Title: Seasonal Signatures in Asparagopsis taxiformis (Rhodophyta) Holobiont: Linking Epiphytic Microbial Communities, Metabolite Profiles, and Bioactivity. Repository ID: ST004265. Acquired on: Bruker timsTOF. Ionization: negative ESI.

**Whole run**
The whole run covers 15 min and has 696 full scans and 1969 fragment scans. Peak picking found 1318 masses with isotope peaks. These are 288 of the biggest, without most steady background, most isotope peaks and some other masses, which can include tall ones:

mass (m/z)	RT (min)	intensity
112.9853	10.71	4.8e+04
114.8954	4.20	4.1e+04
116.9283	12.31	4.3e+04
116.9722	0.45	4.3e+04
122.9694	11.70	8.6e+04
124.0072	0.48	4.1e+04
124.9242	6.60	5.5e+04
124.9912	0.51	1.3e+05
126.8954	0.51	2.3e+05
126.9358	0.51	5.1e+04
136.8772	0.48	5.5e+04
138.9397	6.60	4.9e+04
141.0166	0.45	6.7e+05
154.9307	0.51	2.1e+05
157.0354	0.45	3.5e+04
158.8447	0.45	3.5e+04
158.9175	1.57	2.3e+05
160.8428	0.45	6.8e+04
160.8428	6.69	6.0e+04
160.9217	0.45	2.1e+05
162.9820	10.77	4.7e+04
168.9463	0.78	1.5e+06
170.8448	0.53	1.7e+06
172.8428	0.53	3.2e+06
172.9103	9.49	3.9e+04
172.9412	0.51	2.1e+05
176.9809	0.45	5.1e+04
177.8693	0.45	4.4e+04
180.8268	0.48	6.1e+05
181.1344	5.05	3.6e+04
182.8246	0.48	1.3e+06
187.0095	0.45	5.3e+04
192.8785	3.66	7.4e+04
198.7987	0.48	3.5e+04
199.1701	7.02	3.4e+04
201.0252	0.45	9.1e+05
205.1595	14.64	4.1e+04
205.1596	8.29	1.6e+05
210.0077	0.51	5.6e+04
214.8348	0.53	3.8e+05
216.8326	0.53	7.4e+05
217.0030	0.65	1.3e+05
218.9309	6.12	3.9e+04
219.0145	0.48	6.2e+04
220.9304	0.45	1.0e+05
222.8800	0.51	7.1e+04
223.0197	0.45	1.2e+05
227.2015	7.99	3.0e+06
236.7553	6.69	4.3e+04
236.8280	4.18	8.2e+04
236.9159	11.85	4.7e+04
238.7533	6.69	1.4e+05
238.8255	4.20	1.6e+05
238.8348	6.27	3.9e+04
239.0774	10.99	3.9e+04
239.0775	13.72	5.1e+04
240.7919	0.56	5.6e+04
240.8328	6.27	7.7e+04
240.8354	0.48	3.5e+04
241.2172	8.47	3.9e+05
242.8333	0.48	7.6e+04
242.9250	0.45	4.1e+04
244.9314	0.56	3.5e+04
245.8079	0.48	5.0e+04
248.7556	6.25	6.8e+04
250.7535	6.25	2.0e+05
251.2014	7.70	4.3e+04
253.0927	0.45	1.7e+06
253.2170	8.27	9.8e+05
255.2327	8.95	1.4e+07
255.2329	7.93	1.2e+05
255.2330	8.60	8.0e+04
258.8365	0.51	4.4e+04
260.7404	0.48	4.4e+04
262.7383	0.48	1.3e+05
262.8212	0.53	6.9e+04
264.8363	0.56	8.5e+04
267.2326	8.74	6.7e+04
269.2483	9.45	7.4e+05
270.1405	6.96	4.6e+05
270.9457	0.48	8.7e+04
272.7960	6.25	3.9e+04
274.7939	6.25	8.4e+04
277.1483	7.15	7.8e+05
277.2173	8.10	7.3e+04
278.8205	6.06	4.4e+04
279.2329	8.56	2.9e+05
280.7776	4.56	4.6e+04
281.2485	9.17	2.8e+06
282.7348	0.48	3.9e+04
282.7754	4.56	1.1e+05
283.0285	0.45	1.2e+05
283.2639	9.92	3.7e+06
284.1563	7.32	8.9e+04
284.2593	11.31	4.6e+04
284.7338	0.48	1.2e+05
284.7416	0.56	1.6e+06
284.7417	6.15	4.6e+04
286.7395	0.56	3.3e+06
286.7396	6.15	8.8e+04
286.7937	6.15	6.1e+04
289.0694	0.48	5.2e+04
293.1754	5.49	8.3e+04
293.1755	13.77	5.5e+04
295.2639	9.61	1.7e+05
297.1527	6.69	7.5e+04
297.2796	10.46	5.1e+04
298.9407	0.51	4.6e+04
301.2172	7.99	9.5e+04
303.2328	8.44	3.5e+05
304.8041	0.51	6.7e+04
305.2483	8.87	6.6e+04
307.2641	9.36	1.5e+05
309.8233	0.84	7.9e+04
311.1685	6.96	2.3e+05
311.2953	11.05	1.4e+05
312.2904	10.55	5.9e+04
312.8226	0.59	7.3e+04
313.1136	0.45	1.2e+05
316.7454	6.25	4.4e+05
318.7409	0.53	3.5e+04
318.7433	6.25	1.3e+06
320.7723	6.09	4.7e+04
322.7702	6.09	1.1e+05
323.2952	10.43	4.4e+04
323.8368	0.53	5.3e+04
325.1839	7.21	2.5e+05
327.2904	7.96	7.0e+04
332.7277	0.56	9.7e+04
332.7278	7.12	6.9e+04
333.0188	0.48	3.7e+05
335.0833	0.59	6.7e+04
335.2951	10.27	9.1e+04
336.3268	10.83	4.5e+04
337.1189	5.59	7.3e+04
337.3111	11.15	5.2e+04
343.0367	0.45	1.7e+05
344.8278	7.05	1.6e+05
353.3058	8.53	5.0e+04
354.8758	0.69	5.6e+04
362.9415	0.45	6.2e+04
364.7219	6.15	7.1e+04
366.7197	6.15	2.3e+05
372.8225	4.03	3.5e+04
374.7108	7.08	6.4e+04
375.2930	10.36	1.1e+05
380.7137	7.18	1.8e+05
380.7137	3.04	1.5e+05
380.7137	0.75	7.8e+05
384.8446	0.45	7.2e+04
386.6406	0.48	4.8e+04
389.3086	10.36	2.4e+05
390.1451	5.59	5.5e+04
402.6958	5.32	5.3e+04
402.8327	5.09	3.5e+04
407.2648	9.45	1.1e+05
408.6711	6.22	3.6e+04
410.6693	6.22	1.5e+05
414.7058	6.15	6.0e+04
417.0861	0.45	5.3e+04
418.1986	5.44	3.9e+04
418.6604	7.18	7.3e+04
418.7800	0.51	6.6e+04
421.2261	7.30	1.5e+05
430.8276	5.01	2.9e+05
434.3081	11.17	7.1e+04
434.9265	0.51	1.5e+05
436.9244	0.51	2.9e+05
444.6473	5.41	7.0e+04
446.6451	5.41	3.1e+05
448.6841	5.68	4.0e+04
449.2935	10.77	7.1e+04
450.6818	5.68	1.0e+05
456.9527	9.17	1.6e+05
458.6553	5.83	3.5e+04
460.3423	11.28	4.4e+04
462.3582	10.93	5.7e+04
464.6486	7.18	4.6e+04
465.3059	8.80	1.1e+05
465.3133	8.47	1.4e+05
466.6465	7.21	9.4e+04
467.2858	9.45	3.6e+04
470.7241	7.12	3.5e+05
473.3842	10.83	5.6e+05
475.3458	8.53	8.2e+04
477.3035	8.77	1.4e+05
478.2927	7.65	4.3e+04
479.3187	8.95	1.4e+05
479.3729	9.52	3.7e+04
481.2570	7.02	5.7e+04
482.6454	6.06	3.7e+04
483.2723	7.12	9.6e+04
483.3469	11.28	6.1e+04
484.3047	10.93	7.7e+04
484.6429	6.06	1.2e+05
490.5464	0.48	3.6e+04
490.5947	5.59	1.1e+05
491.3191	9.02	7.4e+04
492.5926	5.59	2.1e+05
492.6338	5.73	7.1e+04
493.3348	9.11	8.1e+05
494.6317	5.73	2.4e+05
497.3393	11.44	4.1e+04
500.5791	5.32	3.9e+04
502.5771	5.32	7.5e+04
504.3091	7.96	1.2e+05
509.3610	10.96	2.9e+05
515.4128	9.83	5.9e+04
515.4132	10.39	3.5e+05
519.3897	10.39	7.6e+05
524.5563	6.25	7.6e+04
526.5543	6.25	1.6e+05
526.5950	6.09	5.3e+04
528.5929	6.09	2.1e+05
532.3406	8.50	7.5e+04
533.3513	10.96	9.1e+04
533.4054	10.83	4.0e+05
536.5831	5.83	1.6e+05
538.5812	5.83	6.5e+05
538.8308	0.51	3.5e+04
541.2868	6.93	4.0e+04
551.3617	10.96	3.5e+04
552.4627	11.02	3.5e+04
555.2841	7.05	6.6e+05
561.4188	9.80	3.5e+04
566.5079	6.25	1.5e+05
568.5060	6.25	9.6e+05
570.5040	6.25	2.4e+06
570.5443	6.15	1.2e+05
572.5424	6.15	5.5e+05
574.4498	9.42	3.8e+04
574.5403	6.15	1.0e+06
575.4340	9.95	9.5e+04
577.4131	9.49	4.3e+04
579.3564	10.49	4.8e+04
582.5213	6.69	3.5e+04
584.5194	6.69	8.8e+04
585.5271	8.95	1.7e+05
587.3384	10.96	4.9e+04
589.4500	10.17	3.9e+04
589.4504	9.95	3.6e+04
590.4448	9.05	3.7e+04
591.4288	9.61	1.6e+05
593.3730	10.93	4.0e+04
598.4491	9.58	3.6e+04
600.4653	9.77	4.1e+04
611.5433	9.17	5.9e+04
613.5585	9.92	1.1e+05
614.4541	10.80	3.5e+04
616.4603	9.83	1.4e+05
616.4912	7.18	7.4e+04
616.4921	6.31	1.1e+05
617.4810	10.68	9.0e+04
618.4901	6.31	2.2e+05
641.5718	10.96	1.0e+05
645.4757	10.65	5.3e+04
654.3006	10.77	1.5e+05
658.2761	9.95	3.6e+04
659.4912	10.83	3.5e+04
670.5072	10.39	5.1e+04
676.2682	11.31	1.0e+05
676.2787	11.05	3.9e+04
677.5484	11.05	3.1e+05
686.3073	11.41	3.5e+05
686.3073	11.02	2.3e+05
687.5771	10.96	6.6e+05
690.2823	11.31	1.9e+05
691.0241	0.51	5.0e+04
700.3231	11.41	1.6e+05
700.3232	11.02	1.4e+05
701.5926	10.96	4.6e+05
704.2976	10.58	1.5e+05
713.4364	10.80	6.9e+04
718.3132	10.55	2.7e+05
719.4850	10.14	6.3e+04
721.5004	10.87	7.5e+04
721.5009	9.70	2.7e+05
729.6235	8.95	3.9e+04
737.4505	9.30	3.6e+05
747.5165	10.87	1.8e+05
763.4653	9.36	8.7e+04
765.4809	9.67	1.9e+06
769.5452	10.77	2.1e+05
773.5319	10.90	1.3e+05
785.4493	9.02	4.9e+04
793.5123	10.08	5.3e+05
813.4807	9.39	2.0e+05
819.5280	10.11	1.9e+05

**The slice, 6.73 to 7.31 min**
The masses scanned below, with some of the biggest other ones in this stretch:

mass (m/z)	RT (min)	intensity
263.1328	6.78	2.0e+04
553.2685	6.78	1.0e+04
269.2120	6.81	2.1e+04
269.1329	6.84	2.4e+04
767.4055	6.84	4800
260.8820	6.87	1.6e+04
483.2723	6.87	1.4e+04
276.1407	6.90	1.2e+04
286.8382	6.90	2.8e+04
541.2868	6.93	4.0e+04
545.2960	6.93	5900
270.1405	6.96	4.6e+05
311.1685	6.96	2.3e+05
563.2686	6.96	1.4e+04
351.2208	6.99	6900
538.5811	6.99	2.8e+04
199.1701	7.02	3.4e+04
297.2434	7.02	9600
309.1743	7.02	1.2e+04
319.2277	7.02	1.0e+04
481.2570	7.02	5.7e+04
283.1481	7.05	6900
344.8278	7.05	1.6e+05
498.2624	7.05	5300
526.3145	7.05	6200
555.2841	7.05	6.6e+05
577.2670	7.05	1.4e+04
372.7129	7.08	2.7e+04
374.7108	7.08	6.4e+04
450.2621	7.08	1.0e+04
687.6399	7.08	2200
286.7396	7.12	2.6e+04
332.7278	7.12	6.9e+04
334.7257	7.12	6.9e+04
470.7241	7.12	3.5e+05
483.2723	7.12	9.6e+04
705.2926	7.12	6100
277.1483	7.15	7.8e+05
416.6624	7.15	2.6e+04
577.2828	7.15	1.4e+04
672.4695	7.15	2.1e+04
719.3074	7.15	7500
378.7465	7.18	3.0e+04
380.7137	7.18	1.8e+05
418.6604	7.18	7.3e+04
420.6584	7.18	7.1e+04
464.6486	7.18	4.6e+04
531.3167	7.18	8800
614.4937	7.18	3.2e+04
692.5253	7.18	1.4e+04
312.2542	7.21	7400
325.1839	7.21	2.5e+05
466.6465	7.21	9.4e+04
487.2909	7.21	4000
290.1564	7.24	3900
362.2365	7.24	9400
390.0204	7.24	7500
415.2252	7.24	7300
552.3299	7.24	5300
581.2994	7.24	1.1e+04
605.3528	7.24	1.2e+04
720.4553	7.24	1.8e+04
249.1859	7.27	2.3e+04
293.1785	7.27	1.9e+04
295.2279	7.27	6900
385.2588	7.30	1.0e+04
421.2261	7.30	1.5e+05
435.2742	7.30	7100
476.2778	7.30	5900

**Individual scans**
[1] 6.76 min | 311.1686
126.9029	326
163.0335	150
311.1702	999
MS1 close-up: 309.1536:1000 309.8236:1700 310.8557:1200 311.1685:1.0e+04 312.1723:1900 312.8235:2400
Best ion formula, uncertain: C17H27O3S-. A better scan would help confirm this.

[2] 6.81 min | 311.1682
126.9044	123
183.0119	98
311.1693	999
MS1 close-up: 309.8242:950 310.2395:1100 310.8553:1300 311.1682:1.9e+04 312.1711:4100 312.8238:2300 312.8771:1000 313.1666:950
Composition C17H27O3S-; not identified further. A better scan would help confirm this.

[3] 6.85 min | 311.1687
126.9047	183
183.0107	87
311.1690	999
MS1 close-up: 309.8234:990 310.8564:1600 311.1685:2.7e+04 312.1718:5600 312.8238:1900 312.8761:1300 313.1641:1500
Composition C17H27O3S-; not identified further. A better scan would help confirm this.

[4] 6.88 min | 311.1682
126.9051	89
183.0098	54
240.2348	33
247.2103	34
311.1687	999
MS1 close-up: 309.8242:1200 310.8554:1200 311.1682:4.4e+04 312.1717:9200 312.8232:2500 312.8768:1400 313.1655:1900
Composition C17H27O3S-; not identified further. A better scan would help confirm this.

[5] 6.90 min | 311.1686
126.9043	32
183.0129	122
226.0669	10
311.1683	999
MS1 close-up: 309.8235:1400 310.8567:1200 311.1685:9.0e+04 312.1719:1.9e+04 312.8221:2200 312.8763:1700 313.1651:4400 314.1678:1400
Likely formula C17H28O3S ([M-H]-, ion C17H27O3S-). (p = 0.96). Class: Benzene and substituted derivatives.
Peak formulas, by exact mass:
311.1683: precursor
183.0129: C8H7O3S-
Possible structures for C17H28O3S [M-H]- (probability):
0.22 C11-LAS, CCCCCCC(CCCC)c1ccc(S(=O)(=O)O)cc1
0.78 not listed

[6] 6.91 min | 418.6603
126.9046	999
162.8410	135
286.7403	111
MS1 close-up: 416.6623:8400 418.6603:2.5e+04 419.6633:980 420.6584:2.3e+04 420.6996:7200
Likely inorganic or metal-containing ion. (p = 0.80)

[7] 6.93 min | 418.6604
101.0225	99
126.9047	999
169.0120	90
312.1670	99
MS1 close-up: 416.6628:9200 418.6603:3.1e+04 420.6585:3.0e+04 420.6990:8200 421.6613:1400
Likely inorganic or metal-containing ion. A better scan would help confirm this. (p = 0.78)

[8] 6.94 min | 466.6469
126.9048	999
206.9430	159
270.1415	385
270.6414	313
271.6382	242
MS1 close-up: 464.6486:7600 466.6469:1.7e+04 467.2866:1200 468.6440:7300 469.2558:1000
Likely inorganic or metal-containing ion. A better scan would help confirm this. (p = 0.78)

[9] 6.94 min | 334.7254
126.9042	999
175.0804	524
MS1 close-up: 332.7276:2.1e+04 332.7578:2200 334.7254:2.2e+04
Likely inorganic or metal-containing ion. A better scan would help confirm this. (p = 0.78)

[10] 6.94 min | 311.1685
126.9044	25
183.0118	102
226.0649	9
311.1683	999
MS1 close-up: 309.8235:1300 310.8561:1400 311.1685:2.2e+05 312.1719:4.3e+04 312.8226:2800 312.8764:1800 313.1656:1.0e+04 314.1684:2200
Likely formula C17H28O3S ([M-H]-, ion C17H27O3S-). (p = 0.96).
Peak formulas, by exact mass:
311.1683: precursor
183.0118: C8H7O3S-
Possible structures for C17H28O3S [M-H]- (probability):
0.22 C11-LAS, CCCCCCC(CCCC)c1ccc(S(=O)(=O)O)cc1
0.78 not listed

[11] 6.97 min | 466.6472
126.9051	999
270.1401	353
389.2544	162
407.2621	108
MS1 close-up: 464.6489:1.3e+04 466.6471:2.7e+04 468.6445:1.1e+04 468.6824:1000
Likely inorganic or metal-containing ion. (p = 0.80)

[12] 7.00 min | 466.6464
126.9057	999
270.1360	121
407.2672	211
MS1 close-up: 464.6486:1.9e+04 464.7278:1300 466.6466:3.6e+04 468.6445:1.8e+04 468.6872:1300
Likely inorganic or metal-containing ion. (p = 0.80)

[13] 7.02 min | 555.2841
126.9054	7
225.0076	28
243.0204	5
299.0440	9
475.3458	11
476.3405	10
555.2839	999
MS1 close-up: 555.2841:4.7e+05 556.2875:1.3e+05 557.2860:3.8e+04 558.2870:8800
Likely formula C25H48O11S ([M-H]-, ion C25H47O11S-). (p = 0.88). Class: Glycerolipids.
Peak formulas, by exact mass:
555.2839: precursor
299.0440: C9H15O9S-
225.0076: C6H9O7S-

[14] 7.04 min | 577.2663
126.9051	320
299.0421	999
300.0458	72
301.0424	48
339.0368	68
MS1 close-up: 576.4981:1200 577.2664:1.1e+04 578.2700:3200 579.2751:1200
Elutes with scan 13, and together they fit one molecule, C25H48O11S, as [M-H]- there and [M+Na-2H]- here. Tentatively the lipid SQMG 16:0 (C25H48O11S, [M+Na-2H]-). This ion alone may not settle the call. (p = 0.55).
Peak formulas, by exact mass:
339.0368: C9H16NaO10S-

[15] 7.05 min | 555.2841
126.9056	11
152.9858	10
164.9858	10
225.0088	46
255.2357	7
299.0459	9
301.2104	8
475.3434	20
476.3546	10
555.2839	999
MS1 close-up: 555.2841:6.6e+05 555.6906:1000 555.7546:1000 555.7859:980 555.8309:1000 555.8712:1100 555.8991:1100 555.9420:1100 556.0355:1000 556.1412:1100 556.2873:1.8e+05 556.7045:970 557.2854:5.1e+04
Appears at about the same time as scan 14, and together they fit one molecule, C25H48O11S, as [M+Na-2H]- there and [M-H]- here. The ion is then C25H47O11S-.

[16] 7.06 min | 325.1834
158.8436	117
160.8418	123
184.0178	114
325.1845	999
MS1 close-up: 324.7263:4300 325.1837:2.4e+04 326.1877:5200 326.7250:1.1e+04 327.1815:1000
Composition C18H29O3S-; not identified further. A better scan would help confirm this.

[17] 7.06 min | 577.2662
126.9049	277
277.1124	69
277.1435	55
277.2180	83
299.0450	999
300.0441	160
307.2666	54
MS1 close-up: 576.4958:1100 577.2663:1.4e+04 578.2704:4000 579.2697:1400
Comes out with scan 13, and together they fit one molecule, C25H48O11S, as [M-H]- there and [M+Na-2H]- here. Tentatively the lipid SQMG 16:0 (C25H48O11S, [M+Na-2H]-). This ion alone may not settle the call. (p = 0.54).
Peak formulas, by exact mass:
299.0450: C9H15O9S-
277.2180: C18H29O2-
277.1435: C16H21O4-
277.1124: C12H21O5S-

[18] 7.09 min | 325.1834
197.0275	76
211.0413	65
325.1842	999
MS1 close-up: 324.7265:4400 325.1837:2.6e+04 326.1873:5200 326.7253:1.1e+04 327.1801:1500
Likely formula C18H30O3S ([M-H]-, ion C18H29O3S-). A better scan would help confirm this. (p = 0.77).
Peak formulas, by exact mass:
325.1842: precursor
197.0275: C9H9O3S-
Possible structures for C18H30O3S [M-H]- (probability):
0.27 Dodecylbenzenesulfonic acid, CCCCCCCCCCCCc1ccc(S(=O)(=O)O)cc1
0.06 2-dodecylbenzenesulfonic acid, CCCCCCCCCCCCc1ccccc1S(=O)(=O)O
0.05 4-dodecan-3-ylbenzenesulfonic acid, CCCCCCCCCC(CC)c1ccc(S(=O)(=O)O)cc1
0.62 not listed

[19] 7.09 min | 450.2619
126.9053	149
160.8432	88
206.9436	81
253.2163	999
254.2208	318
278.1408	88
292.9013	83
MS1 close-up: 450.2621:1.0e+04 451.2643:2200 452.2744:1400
Best ion formula, uncertain: C21H41NO7P-.

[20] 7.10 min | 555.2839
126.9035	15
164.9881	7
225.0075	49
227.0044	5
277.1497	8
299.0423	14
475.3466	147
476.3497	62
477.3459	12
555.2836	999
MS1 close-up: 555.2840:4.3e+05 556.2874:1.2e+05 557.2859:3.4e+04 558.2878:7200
Elutes with scan 14, and together they fit one molecule, C25H48O11S, as [M+Na-2H]- there and [M-H]- here. That would make the ion C25H47O11S-.

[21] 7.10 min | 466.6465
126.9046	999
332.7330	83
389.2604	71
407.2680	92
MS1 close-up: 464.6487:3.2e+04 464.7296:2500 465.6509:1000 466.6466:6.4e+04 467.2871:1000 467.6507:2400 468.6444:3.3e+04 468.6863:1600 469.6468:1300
Likely inorganic or metal-containing ion. (p = 0.80)

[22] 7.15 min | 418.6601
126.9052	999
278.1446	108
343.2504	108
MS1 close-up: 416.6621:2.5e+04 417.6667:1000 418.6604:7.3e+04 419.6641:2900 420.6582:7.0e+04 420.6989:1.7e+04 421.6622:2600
Likely inorganic or metal-containing ion. A better scan would help confirm this. (p = 0.78)

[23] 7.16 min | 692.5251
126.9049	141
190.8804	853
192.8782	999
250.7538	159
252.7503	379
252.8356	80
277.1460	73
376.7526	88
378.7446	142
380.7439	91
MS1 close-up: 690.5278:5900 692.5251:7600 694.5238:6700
Likely inorganic or metal-containing ion. (p = 0.80)

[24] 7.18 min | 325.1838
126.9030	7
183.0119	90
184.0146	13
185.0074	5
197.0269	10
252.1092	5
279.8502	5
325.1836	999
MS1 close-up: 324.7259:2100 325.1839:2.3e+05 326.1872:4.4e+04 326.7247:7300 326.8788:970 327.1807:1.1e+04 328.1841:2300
Likely formula C18H30O3S ([M-H]-, ion C18H29O3S-). A better scan would help confirm this. (p = 0.93).
Peak formulas, by exact mass:
325.1836: precursor
183.0119: C8H7O3S-
Possible structures for C18H30O3S [M-H]- (probability):
0.17 4-dodecan-3-ylbenzenesulfonic acid, CCCCCCCCCC(CC)c1ccc(S(=O)(=O)O)cc1
0.07 4-dodecan-2-ylbenzenesulfonic acid, CCCCCCCCCCC(C)c1ccc(S(=O)(=O)O)cc1
0.05 Dodecylbenzenesulfonic acid, CCCCCCCCCCCCc1ccc(S(=O)(=O)O)cc1
0.71 not listed

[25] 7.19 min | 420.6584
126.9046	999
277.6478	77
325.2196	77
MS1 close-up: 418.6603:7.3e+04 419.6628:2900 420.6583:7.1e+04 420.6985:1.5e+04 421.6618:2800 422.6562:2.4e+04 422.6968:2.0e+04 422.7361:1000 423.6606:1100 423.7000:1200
Likely inorganic or metal-containing ion. A better scan would help confirm this. (p = 0.78)

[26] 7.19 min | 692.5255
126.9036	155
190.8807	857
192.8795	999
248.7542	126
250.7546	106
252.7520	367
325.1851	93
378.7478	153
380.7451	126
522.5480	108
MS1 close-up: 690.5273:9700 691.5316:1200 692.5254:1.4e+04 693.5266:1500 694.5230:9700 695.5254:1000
Likely inorganic or metal-containing ion. (p = 0.80)

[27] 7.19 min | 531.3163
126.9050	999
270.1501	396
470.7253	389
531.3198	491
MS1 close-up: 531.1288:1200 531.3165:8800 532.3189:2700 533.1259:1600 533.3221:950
Composition C27H47O10-; not identified further. A better scan would help confirm this. Much of the strong signal is not assigned to this ion.

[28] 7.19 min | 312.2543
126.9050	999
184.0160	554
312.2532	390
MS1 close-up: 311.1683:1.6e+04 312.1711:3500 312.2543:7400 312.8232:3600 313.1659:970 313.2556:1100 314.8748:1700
Best ion formula, uncertain: C18H34NO3-. A better scan would help confirm this.

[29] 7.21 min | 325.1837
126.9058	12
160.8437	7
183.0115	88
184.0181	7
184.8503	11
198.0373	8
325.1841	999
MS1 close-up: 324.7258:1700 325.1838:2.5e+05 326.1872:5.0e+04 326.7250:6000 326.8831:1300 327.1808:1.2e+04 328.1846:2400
Likely formula C18H30O3S ([M-H]-, ion C18H29O3S-). A better scan would help confirm this. (p = 0.93).
Peak formulas, by exact mass:
325.1841: precursor
183.0115: C8H7O3S-
Possible structures for C18H30O3S [M-H]- (probability):
0.17 4-dodecan-3-ylbenzenesulfonic acid, CCCCCCCCCC(CC)c1ccc(S(=O)(=O)O)cc1
0.07 4-dodecan-2-ylbenzenesulfonic acid, CCCCCCCCCCC(C)c1ccc(S(=O)(=O)O)cc1
0.05 Dodecylbenzenesulfonic acid, CCCCCCCCCCCCc1ccc(S(=O)(=O)O)cc1
0.71 not listed

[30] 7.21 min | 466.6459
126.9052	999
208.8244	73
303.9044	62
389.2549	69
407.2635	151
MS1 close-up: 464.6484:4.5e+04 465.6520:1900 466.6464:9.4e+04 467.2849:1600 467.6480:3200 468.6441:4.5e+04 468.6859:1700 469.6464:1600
Likely inorganic or metal-containing ion. (p = 0.80)

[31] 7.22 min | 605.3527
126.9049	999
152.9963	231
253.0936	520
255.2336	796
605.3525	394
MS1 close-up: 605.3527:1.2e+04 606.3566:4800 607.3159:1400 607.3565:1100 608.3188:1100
Best ion formula, uncertain: C30H53O12-. A better scan would help confirm this. (p = 0.85).
Peak formulas, by exact mass:
605.3525: precursor
255.2336: C16H31O2-
253.0936: C9H17O8-

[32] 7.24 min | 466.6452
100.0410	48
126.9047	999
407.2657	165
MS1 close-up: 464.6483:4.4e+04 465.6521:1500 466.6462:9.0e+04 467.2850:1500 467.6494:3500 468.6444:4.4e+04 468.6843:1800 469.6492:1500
Likely inorganic or metal-containing ion. A better scan would help confirm this. (p = 0.76)

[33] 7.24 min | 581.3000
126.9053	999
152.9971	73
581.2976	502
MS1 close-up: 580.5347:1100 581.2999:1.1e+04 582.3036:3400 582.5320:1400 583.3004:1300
Best ion formula, uncertain: C27H49O11S-. A better scan would help confirm this. Much of the strong signal is not assigned to this ion.

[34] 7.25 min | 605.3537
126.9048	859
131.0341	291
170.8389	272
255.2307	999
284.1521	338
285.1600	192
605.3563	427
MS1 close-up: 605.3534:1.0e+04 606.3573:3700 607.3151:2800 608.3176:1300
Best ion formula, uncertain: C30H53O12-. A better scan would help confirm this.

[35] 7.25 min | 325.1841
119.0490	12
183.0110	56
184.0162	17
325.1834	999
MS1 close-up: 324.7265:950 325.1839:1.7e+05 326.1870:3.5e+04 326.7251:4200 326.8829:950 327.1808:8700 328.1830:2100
Composition C18H29O3S-; not identified further. A better scan would help confirm this.

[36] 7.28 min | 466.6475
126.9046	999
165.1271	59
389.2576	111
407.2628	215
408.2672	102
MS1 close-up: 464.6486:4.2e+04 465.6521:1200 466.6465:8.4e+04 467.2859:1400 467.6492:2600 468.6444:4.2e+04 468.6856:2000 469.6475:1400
Likely inorganic or metal-containing ion. (p = 0.80)

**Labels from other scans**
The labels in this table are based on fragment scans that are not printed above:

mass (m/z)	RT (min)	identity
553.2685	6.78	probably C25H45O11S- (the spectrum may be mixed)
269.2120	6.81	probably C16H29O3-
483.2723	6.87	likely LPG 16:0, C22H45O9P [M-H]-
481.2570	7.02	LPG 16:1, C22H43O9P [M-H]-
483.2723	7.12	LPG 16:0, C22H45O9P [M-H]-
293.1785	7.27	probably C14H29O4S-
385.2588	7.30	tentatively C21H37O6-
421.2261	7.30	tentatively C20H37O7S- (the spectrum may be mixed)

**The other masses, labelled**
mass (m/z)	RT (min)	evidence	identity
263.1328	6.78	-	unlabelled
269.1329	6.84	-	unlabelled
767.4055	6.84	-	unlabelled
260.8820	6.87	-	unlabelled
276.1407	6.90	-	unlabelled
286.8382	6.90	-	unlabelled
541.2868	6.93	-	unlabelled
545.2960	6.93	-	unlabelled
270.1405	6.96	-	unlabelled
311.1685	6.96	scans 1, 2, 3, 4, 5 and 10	probably C17H28O3S [M-H]-
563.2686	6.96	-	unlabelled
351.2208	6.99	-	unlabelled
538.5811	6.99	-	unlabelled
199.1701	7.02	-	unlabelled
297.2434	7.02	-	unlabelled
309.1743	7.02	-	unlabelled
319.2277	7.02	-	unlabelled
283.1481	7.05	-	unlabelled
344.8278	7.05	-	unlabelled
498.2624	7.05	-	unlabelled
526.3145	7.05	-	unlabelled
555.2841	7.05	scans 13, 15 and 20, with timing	probably [M-H]- of the molecule that gives 577.2670 (tentatively SQMG 16:0)
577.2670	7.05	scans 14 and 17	tentatively SQMG 16:0, C25H48O11S [M+Na-2H]-
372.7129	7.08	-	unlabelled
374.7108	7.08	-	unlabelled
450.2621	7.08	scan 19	tentatively C21H41NO7P-
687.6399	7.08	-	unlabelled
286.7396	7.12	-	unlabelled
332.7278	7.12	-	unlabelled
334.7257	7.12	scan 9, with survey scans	probably an isotope peak of 332.7278
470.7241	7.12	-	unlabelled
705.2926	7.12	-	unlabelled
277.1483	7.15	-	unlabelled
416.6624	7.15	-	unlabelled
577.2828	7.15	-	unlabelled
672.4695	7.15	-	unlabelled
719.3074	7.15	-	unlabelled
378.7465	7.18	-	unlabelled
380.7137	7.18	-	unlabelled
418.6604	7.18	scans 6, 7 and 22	probably an inorganic or metal-containing ion
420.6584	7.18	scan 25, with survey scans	probably an isotope peak of 418.6604
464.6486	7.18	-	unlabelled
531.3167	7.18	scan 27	probably C27H47O10- (the spectrum may be mixed)
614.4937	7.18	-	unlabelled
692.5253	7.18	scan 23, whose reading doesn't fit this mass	unlabelled
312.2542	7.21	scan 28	tentatively C18H34NO3-
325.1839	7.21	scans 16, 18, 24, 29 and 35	probably C18H30O3S [M-H]-
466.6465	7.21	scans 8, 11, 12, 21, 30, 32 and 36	probably an inorganic or metal-containing ion
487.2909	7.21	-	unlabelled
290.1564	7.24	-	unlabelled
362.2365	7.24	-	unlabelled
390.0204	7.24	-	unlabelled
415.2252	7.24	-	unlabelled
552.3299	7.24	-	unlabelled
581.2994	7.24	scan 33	tentatively C27H49O11S- (the spectrum may be mixed)
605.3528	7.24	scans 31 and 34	tentatively C30H53O12-
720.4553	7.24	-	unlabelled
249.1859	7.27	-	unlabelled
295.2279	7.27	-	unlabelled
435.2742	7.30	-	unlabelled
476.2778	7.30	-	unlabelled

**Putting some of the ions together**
- At 7.05 min, 2 masses probably come from one molecule, tentatively SQMG 16:0 (C25H48O11S): 577.2670 [M+Na-2H]- and 555.2841 [M-H]-.